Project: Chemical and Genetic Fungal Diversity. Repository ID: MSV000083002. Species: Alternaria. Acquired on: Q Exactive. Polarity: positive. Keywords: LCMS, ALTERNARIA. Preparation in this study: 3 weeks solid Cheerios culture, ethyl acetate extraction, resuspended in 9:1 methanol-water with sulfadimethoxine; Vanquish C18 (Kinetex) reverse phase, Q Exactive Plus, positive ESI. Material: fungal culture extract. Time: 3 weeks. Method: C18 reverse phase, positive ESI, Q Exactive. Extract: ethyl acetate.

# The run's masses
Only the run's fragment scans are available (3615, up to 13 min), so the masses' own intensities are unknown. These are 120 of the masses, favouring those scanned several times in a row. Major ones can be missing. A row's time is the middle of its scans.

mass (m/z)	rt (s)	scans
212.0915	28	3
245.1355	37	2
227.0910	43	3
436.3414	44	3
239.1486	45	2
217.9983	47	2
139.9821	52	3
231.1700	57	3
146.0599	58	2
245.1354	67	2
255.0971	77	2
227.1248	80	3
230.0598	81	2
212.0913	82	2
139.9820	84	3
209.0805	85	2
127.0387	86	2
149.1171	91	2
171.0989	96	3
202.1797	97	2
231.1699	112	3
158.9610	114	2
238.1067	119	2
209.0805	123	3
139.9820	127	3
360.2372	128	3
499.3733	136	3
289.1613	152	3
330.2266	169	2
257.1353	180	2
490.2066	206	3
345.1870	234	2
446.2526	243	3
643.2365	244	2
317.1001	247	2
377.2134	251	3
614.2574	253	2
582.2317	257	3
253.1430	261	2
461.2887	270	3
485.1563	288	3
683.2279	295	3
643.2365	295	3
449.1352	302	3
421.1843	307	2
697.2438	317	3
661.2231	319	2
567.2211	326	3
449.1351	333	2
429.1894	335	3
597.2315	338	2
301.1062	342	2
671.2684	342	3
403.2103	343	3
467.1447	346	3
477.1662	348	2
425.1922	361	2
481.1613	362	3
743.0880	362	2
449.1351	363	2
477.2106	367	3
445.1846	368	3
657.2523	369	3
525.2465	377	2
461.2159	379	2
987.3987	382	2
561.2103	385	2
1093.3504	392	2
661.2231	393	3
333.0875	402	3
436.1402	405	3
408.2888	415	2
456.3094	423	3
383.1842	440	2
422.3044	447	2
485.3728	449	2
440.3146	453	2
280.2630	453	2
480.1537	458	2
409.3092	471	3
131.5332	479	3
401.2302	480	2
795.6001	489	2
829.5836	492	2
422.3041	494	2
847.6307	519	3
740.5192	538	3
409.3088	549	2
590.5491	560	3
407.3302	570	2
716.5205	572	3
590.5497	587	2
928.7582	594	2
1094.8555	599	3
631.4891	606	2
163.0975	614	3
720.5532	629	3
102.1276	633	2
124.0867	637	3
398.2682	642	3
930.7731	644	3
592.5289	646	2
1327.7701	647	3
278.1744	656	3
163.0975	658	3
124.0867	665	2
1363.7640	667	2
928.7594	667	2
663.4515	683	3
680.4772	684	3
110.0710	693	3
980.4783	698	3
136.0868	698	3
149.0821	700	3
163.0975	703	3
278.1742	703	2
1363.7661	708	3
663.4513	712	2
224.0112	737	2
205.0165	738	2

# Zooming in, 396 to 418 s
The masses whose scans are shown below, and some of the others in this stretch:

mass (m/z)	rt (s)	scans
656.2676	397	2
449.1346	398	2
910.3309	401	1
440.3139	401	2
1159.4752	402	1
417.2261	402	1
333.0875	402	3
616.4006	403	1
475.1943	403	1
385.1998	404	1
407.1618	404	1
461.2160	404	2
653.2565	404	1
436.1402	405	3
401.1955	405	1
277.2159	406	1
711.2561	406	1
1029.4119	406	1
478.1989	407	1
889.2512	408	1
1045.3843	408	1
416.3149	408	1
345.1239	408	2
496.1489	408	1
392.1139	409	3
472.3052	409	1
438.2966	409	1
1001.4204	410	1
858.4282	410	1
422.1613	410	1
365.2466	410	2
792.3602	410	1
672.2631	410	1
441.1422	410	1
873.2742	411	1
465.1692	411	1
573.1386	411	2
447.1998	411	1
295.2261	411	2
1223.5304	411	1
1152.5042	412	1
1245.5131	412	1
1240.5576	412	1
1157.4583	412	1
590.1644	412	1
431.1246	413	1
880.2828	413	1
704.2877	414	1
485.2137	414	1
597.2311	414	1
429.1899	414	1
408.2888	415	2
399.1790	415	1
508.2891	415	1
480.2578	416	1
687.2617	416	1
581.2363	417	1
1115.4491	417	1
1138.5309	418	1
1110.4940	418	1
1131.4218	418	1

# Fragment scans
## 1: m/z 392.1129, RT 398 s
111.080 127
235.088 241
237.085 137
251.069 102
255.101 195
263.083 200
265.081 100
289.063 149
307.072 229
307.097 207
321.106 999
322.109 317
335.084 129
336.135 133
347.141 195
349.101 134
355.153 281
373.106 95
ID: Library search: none. No confident formula. Fragments with one fitting formula: 111.080 C7H11O+.

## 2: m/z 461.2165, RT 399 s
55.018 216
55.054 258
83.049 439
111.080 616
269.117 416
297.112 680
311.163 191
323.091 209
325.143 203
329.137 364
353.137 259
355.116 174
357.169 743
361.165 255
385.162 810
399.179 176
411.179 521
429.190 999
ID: Composition C25H33O8+; not identified further.
Peak assignments:
- 429.190: C24H29O7+ (loss of CH4O)
- 411.179: C24H27O6+
- 399.179: C23H27O6+ (loss of C2H6O2)
- 385.162: C22H25O6+ (loss of C3H8O2)
- 361.165: C20H25O6+
- 357.169: C21H25O5+
- 329.137: C19H21O5+
- 325.143: C20H21O4+
- 311.163: C20H23O3+
- 297.112: C18H17O4+
- 269.117: C17H17O3+
- 111.080: C7H11O+
- 83.049: C5H7O+
- 55.054: C4H7+
- 55.018: C3H3O+

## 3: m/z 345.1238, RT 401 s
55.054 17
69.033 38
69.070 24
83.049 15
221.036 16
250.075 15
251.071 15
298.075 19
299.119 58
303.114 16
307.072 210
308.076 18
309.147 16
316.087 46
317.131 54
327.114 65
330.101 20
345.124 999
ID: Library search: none. No confident formula. Precursor loses H2O to 327.114, CH2O2 to 299.119. Fragments with one fitting formula: 83.049 C5H7O+, 69.070 C5H9+, 69.033 C4H5O+, 55.054 C4H7+.

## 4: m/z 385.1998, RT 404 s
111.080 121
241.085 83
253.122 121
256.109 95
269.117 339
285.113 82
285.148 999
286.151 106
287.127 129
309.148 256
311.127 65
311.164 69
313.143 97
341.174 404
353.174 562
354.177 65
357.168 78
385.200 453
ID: Composition C23H29O5+; not identified further.
Peak assignments:
- 385.200: precursor
- 357.168: C21H25O5+ (loss of C2H4)
- 353.174: C22H25O4+ (loss of CH4O)
- 341.174: C21H25O4+ (loss of C2H4O)
- 313.143: C19H21O4+ (loss of C4H8O)
- 311.164: C20H23O3+ (loss of C3H6O2)
- 311.127: C19H19O4+ (loss of C4H10O)
- 309.148: C20H21O3+ (loss of C3H8O2)
- 287.127: C17H19O4+ (loss of C6H10O)
- 285.148: C18H21O3+
- 269.117: C17H17O3+
- 253.122: C17H17O2+
- 241.085: C15H13O3+
- 111.080: C7H11O+

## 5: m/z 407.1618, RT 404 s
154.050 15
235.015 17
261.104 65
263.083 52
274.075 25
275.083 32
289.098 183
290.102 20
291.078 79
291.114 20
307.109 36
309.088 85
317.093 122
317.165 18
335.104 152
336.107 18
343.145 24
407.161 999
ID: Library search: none. No confident formula. Precursor loses CH2O2 + H2O to 343.145, C6H10O4 to 261.104. Fragments with one fitting formula: 154.050 C7H8NO3+.

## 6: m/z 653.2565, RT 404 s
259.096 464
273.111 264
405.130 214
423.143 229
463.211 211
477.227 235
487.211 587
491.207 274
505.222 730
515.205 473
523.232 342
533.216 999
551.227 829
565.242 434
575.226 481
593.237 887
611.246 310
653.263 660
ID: Level 3: related to the [M+H]+ ion of a known compound, CC(=O)OC1(C)C(=O)C2=COC3(C=C2C(=C2C(=O)C(C)(OC(C)=O)C(=O)C4=COC5(CCCC(C)O5)CC42)C1=O)CCCC(C)O3, with +CH2 (+14.0157 Da). Likely C35H40O12, observed as [M+H]+. The link is tentative.
Peak assignments:
- 653.263: precursor
- 611.246: C33H39O11+ (loss of C2H2O)
- 593.237: C33H37O10+ (loss of C2H4O2)
- 575.226: C33H35O9+ (loss of C2H6O3)
- 565.242: C32H37O9+ (loss of C3H4O3)
- 551.227: C31H35O9+
- 533.216: C31H33O8+
- 523.232: C30H35O8+
- 515.205: C31H31O7+
- 505.222: C30H33O7+
- 491.207: C29H31O7+
- 487.211: C30H31O6+
- 477.227: C29H33O6+
- 463.211: C28H31O6+
- 423.143: C24H23O7+
- 273.111: C16H17O4+
- 259.096: C15H15O4+

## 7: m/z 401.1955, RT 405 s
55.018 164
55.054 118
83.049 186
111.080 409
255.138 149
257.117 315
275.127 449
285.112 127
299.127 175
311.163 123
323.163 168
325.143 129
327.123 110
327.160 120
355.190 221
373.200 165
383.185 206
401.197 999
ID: Composition C23H29O6+; not identified further.
Peak assignments:
- 401.197: precursor
- 383.185: C23H27O5+ (loss of H2O)
- 373.200: C22H29O5+ (loss of CO)
- 355.190: C22H27O4+ (loss of CH2O2)
- 327.160: C20H23O4+ (loss of C3H6O2)
- 327.123: C19H19O5+ (loss of C4H10O)
- 325.143: C20H21O4+ (loss of C3H8O2)
- 323.163: C21H23O3+ (loss of C2H6O3)
- 311.163: C20H23O3+ (loss of C3H6O3)
- 299.127: C18H19O4+
- 285.112: C17H17O4+
- 275.127: C16H19O4+
- 257.117: C16H17O3+
- 255.138: C17H19O2+
- 111.080: C7H11O+
- 83.049: C5H7O+
- 55.054: C4H7+
- 55.018: C3H3O+

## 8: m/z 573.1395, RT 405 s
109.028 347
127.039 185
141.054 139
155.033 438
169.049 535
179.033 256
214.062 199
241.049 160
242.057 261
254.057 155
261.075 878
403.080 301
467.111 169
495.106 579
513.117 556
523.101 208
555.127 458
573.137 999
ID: Tentatively Xanthoquinodin A1, COC(=O)C12Oc3cc4c(c(O)c3C(O)=C1C(=O)CCC2O)C1C=CC2(C4)C(=O)c3cc(C)cc(O)c3C(O)=C2C1=O or a related isomer (C31H24O11, [M+H]+).
Peak assignments:
- 573.137: precursor
- 555.127: C31H23O10+ (loss of H2O)
- 523.101: C30H19O9+
- 513.117: C29H21O9+ (loss of C2H4O2)
- 495.106: C29H19O8+ (loss of C2H6O3)
- 467.111: C28H19O7+
- 403.080: C23H15O7+
- 261.075: C14H13O5+
- 254.057: C15H10O4+•
- 242.057: C14H10O4+•
- 241.049: C14H9O4+
- 214.062: C13H10O3+•
- 179.033: C9H7O4+
- 169.049: C8H9O4+
- 155.033: C7H7O4+
- 141.054: C7H9O3+
- 127.039: C6H7O3+
- 109.028: C6H5O2+

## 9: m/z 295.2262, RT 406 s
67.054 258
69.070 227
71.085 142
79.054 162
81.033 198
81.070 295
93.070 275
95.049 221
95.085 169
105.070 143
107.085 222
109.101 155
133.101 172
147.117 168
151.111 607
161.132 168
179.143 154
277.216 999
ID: A weak lead: FA 18:3;O, C18H30O3, [M+H]+.
Peak assignments:
- 277.216: C18H29O2+ (loss of H2O)
- 179.143: C12H19O+
- 161.132: C12H17+
- 151.111: C10H15O+
- 147.117: C11H15+
- 133.101: C10H13+
- 109.101: C8H13+
- 107.085: C8H11+
- 105.070: C8H9+
- 95.085: C7H11+
- 95.049: C6H7O+
- 93.070: C7H9+
- 81.070: C6H9+
- 81.033: C5H5O+
- 79.054: C6H7+
- 71.085: C5H11+
- 69.070: C5H9+
- 67.054: C5H7+

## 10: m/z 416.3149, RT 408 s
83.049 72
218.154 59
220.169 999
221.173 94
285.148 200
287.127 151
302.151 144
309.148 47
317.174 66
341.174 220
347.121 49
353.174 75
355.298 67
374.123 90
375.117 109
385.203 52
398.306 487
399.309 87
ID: Composition C26H42NO3+; not identified further.
Peak assignments:
- 398.306: C26H40NO2+ (loss of H2O)
- 355.298: C25H39O+ (loss of CH3NO2)
- 220.169: C14H22NO+
- 218.154: C14H20NO+
- 83.049: C5H7O+

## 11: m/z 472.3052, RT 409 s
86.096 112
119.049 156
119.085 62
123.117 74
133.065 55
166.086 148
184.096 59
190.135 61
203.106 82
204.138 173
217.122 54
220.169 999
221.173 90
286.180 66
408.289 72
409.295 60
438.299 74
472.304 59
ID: Best ion formula, uncertain: C28H42NO5+.
Peak assignments:
- 472.304: precursor
- 408.289: C27H38NO2+ (loss of CH2O2 + H2O)
- 286.180: C18H24NO2+
- 220.169: C14H22NO+
- 217.122: C14H17O2+
- 204.138: C13H18NO+
- 203.106: C13H15O2+
- 184.096: C9H14NO3+
- 166.086: C9H12NO2+
- 133.065: C9H9O+
- 123.117: C9H15+
- 119.085: C9H11+
- 119.049: C8H7O+
- 86.096: C5H12N+

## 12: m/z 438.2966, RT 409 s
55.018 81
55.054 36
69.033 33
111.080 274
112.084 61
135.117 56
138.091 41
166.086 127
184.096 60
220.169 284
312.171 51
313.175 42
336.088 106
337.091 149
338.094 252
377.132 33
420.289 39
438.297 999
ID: Composition C26H41NNaO3+; not identified further. Another ion of the same compound would help confirm this.
Peak assignments:
- 438.297: precursor
- 220.169: C14H22NO+
- 184.096: C9H14NO3+
- 166.086: C9H12NO2+
- 138.091: C8H12NO+
- 135.117: C10H15+
- 111.080: C7H11O+
- 69.033: C4H5O+
- 55.054: C4H7+
- 55.018: C3H3O+

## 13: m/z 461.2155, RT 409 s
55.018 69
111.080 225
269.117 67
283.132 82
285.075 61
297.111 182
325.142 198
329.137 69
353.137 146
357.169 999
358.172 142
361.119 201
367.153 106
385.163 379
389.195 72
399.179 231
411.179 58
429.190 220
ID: Composition C25H33O8+; not identified further.
Peak assignments:
- 429.190: C24H29O7+ (loss of CH4O)
- 411.179: C24H27O6+
- 399.179: C23H27O6+ (loss of C2H6O2)
- 389.195: C22H29O6+ (loss of C3H4O2)
- 385.163: C22H25O6+ (loss of C3H8O2)
- 367.153: C22H23O5+
- 357.169: C21H25O5+
- 329.137: C19H21O5+
- 325.142: C20H21O4+
- 297.111: C18H17O4+
- 285.075: C16H13O5+
- 283.132: C18H19O3+
- 269.117: C17H17O3+
- 111.080: C7H11O+
- 55.018: C3H3O+

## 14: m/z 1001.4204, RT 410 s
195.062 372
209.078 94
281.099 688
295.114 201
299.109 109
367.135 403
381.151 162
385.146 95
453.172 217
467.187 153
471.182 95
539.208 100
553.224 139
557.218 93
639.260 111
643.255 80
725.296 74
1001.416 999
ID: Best ion formula, uncertain: C45H70NaO23+.
Peak assignments:
- 1001.416: precursor
- 725.296: C33H50NaO16+
- 643.255: C28H44NaO15+
- 639.260: C29H44NaO14+
- 557.218: C24H38NaO13+
- 553.224: C25H38NaO12+
- 471.182: C20H32NaO11+
- 467.187: C21H32NaO10+
- 453.172: C20H30NaO10+
- 385.146: C16H26NaO9+
- 381.151: C17H26NaO8+
- 367.135: C16H24NaO8+
- 299.109: C12H20NaO7+
- 295.114: C13H20NaO6+
- 281.099: C12H18NaO6+
- 209.078: C9H14NaO4+
- 195.062: C8H12NaO4+

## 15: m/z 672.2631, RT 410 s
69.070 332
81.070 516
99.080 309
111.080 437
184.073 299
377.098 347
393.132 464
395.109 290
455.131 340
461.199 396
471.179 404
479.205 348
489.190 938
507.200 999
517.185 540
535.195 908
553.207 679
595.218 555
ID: Best ion formula, uncertain: C34H42NO13+.
Peak assignments:
- 595.218: C32H35O11+ (loss of C2H7NO2)
- 553.207: C30H33O10+
- 535.195: C30H31O9+
- 507.200: C29H31O8+
- 489.190: C29H29O7+
- 479.205: C28H31O7+
- 461.199: C31H27NO3+•
- 455.131: C24H23O9+
- 393.132: C23H21O6+
- 111.080: C7H11O+
- 99.080: C6H11O+
- 81.070: C6H9+
- 69.070: C5H9+

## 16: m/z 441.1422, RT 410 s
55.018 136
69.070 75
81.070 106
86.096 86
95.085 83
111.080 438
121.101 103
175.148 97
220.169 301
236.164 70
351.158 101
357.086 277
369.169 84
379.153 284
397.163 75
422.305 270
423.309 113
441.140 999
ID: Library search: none. No confident formula. Fragments with one fitting formula: 121.101 C9H13+, 111.080 C7H11O+, 95.085 C7H11+, 86.096 C5H12N+, 81.070 C6H9+, 69.070 C5H9+, 55.018 C3H3O+. Possible markers: 86.096 (leucine or isoleucine immonium).

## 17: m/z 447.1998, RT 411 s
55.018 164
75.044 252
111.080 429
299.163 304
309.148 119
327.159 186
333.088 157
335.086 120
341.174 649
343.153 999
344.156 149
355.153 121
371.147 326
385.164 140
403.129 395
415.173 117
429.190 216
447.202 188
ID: Ion C24H31O8+, likely [M+H]+ of C24H30O8; structure open.
Peak assignments:
- 447.202: precursor
- 429.190: C24H29O7+ (loss of H2O)
- 415.173: C23H27O7+ (loss of CH4O)
- 385.164: C22H25O6+ (loss of C2H6O2)
- 371.147: C21H23O6+ (loss of C3H8O2)
- 355.153: C21H23O5+ (loss of C3H8O3)
- 343.153: C20H23O5+
- 341.174: C21H25O4+
- 327.159: C20H23O4+
- 309.148: C20H21O3+
- 299.163: C19H23O3+
- 111.080: C7H11O+
- 75.044: C3H7O2+
- 55.018: C3H3O+

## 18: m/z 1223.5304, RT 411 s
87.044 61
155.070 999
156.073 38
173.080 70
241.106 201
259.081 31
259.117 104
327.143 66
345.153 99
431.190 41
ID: Composition C56H87O29+; not identified further. Another ion of the same compound would help confirm this.
Peak assignments:
- 431.190: C20H31O10+
- 345.153: C16H25O8+
- 327.143: C16H23O7+
- 259.117: C12H19O6+
- 241.106: C12H17O5+
- 173.080: C8H13O4+
- 155.070: C8H11O3+
- 87.044: C4H7O2+

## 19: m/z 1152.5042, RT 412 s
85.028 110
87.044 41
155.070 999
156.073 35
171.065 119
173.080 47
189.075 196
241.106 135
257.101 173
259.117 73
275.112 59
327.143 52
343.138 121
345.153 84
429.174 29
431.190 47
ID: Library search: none. No confident formula. Fragments with one fitting formula: 155.070 C8H11O3+, 85.028 C4H5O2+.

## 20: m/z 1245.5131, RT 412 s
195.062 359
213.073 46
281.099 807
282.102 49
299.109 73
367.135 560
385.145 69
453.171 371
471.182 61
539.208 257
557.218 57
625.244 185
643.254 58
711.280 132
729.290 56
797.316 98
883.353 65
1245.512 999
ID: Ion C56H86NaO29+, likely [M+Na]+ of C56H86O29; structure open.
Candidates for C56H86O29 [M+Na]+, with the chance of each:
- CC(O)CC(=O)OC(C)CC(=O)OC(C)CC(=O)OC(C)CC(=O)OC(C)CC(=O)OC(C)CC(=O)OC(C)CC(=O)OC(C)CC(=O)OC(C)CC(=O)OC(C)CC(=O)OC(C)CC(=O)OC(C)CC(=O)OC(C)CC(=O)OC(C)CC(=O)O (in silico) 22%
- something else 78%
Peak assignments:
- 1245.512: precursor
- 883.353: C40H60NaO20+
- 797.316: C36H54NaO18+
- 729.290: C32H50NaO17+
- 471.182: C20H32NaO11+
- 453.171: C20H30NaO10+
- 385.145: C16H26NaO9+
- 367.135: C16H24NaO8+
- 299.109: C12H20NaO7+
- 281.099: C12H18NaO6+
- 213.073: C8H14NaO5+
- 195.062: C8H12NaO4+

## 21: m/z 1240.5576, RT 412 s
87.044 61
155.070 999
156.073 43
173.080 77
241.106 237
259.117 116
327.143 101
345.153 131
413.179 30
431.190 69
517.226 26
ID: Comes out with scan 20, and together they fit one molecule, C56H86O29, as [M+Na]+ there and [M+NH4]+ here. So this ion is probably C56H90NO29+.
Candidates for C56H86O29 [M+NH4]+, with the chance of each:
- CC(O)CC(=O)OC(C)CC(=O)OC(C)CC(=O)OC(C)CC(=O)OC(C)CC(=O)OC(C)CC(=O)OC(C)CC(=O)OC(C)CC(=O)OC(C)CC(=O)OC(C)CC(=O)OC(C)CC(=O)OC(C)CC(=O)OC(C)CC(=O)OC(C)CC(=O)O (in silico) 21%
- something else 79%
Peak assignments:
- 431.190: C20H31O10+
- 345.153: C16H25O8+
- 327.143: C16H23O7+
- 259.117: C12H19O6+
- 241.106: C12H17O5+
- 173.080: C8H13O4+
- 155.070: C8H11O3+
- 87.044: C4H7O2+

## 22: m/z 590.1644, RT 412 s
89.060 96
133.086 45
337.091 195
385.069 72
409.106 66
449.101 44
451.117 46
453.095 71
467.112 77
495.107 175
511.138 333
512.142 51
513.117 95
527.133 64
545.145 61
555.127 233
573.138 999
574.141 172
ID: Best ion formula, uncertain: C31H28NO11+.
Peak assignments:
- 573.138: C31H25O11+ (loss of NH3)
- 555.127: C31H23O10+ (loss of H2O + NH3)
- 545.145: C30H25O10+ (loss of CH3NO)
- 527.133: C30H23O9+ (loss of CH5NO2)
- 513.117: C29H21O9+ (loss of C2H7NO2)
- 511.138: C30H23O8+ (loss of CH5NO3)
- 495.107: C29H19O8+
- 467.112: C28H19O7+
- 453.095: C27H17O7+
- 451.117: C28H19O6+
- 449.101: C28H17O6+
- 409.106: C26H17O5+
- 385.069: C23H13O6+
- 337.091: C16H17O8+
- 133.086: C6H13O3+
- 89.060: C4H9O2+

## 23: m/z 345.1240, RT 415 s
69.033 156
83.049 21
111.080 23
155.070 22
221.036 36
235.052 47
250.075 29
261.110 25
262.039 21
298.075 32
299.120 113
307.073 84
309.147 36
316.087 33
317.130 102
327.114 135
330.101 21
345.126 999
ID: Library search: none. Ranked ion formulas (unconfirmed): C19H22O4P+, score 0.58; C20H22ClO3+, score 0.41. If C19H22O4P+: peaks explained: 327.114 C19H20O3P+, 317.130 C18H22O3P+, 235.052 C12H12O3P+, 221.036 C11H10O3P+, 111.080 C7H11O+, 83.049 C5H7O+, 69.033 C4H5O+. Precursor loses H2O to 327.114, CO to 317.130, CH2O2 to 299.120.

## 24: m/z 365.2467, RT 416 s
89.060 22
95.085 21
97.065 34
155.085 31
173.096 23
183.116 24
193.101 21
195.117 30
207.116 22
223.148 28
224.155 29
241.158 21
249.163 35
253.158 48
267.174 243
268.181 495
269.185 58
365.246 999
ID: Best ion formula, uncertain: C25H33O2+.
Peak assignments:
- 365.246: precursor
- 268.181: C19H24O+•
- 267.174: C19H23O+ (loss of C6H10O)
- 253.158: C18H21O+
- 249.163: C19H21+
- 241.158: C17H21O+
- 223.148: C17H19+
- 207.116: C16H15+
- 195.117: C15H15+
- 193.101: C15H13+
- 183.116: C14H15+
- 173.096: C12H13O+
- 155.085: C12H11+
- 97.065: C6H9O+
- 95.085: C7H11+

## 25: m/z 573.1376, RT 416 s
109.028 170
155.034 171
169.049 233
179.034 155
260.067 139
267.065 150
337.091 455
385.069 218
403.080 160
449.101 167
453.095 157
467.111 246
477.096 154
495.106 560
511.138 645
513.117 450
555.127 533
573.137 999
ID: Composition C31H25O11+; not identified further.
Peak assignments:
- 573.137: precursor
- 555.127: C31H23O10+ (loss of H2O)
- 513.117: C29H21O9+ (loss of C2H4O2)
- 511.138: C30H23O8+ (loss of CH2O3)
- 495.106: C29H19O8+ (loss of C2H6O3)
- 477.096: C29H17O7+
- 467.111: C28H19O7+
- 453.095: C27H17O7+
- 449.101: C28H17O6+
- 403.080: C23H15O7+
- 385.069: C23H13O6+
- 337.091: C16H17O8+
- 267.065: C16H11O4+
- 260.067: C14H12O5+•
- 179.034: C9H7O4+
- 169.049: C8H9O4+
- 155.034: C7H7O4+
- 109.028: C6H5O2+

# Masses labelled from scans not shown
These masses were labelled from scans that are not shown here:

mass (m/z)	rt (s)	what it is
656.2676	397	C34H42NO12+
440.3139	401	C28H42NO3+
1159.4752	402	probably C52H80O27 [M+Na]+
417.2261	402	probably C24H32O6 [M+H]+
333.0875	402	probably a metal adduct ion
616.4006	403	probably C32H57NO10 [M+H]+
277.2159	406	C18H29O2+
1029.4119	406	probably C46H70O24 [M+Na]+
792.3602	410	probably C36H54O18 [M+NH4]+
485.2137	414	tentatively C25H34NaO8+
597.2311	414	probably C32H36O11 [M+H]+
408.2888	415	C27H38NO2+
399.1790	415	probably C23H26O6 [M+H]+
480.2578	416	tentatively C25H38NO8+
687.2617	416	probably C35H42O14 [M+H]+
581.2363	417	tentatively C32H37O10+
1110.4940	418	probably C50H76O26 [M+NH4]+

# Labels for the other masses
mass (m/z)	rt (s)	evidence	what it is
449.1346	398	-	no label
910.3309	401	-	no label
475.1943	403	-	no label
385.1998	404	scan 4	C23H29O5+
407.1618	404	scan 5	no label
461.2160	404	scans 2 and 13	C25H33O8+
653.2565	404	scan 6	probably C35H40O12 [M+H]+
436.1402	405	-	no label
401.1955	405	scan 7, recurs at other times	C23H29O6+ (perhaps background, or a peak's tail)
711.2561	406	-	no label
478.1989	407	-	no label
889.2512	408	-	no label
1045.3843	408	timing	probably [M+K]+ of the molecule that gives 1029.4119 (C46H70O24)
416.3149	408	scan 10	C26H42NO3+
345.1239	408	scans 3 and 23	no label
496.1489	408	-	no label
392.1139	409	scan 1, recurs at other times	no label (perhaps background, or a peak's tail)
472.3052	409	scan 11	tentatively C28H42NO5+
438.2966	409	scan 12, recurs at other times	probably C26H41NNaO3+ (perhaps background, or a peak's tail)
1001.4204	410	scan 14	tentatively C45H70NaO23+
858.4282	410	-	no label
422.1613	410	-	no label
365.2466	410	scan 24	tentatively C25H33O2+
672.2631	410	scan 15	tentatively C34H42NO13+
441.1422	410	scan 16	no label
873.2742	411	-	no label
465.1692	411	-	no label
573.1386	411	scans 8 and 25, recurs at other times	tentatively Xanthoquinodin A1 or an isomer, C31H24O11 [M+H]+ (perhaps background, or a peak's tail)
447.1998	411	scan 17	probably C24H30O8 [M+H]+
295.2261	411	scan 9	tentatively FA 18:3;O, C18H30O3 [M+H]+
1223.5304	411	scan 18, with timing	probably [M+H]+ of the molecule that gives 1240.5576 (C56H86O29)
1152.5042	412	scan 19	no label
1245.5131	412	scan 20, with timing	probably [M+Na]+ of the molecule that gives 1240.5576 (C56H86O29)
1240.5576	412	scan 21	probably C56H86O29 [M+NH4]+
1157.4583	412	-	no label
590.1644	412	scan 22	tentatively C31H28NO11+
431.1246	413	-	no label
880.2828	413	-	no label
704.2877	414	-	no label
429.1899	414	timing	probably [M+H-H2O]+ of the molecule that gives 447.1998 (C24H30O8)
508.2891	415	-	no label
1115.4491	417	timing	probably [M+Na]+ of the molecule that gives 1110.4940 (C50H76O26)
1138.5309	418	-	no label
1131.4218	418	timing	probably [M+K]+ of the molecule that gives 1110.4940 (C50H76O26)

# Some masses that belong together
- At 406 s, 2 masses probably come from one molecule, C46H70O24: 1029.4119 [M+Na]+ and 1045.3843 [M+K]+.
- At 411 s, 2 masses probably come from one molecule, C24H30O8: 447.1998 [M+H]+ and 429.1899 [M+H-H2O]+.
- At 412 s, 3 masses probably come from one molecule, C56H86O29: 1240.5576 [M+NH4]+, 1223.5304 [M+H]+ and 1245.5131 [M+Na]+.
- At 418 s, 3 masses probably come from one molecule, C50H76O26: 1110.4940 [M+NH4]+, 1115.4491 [M+Na]+ and 1131.4218 [M+K]+.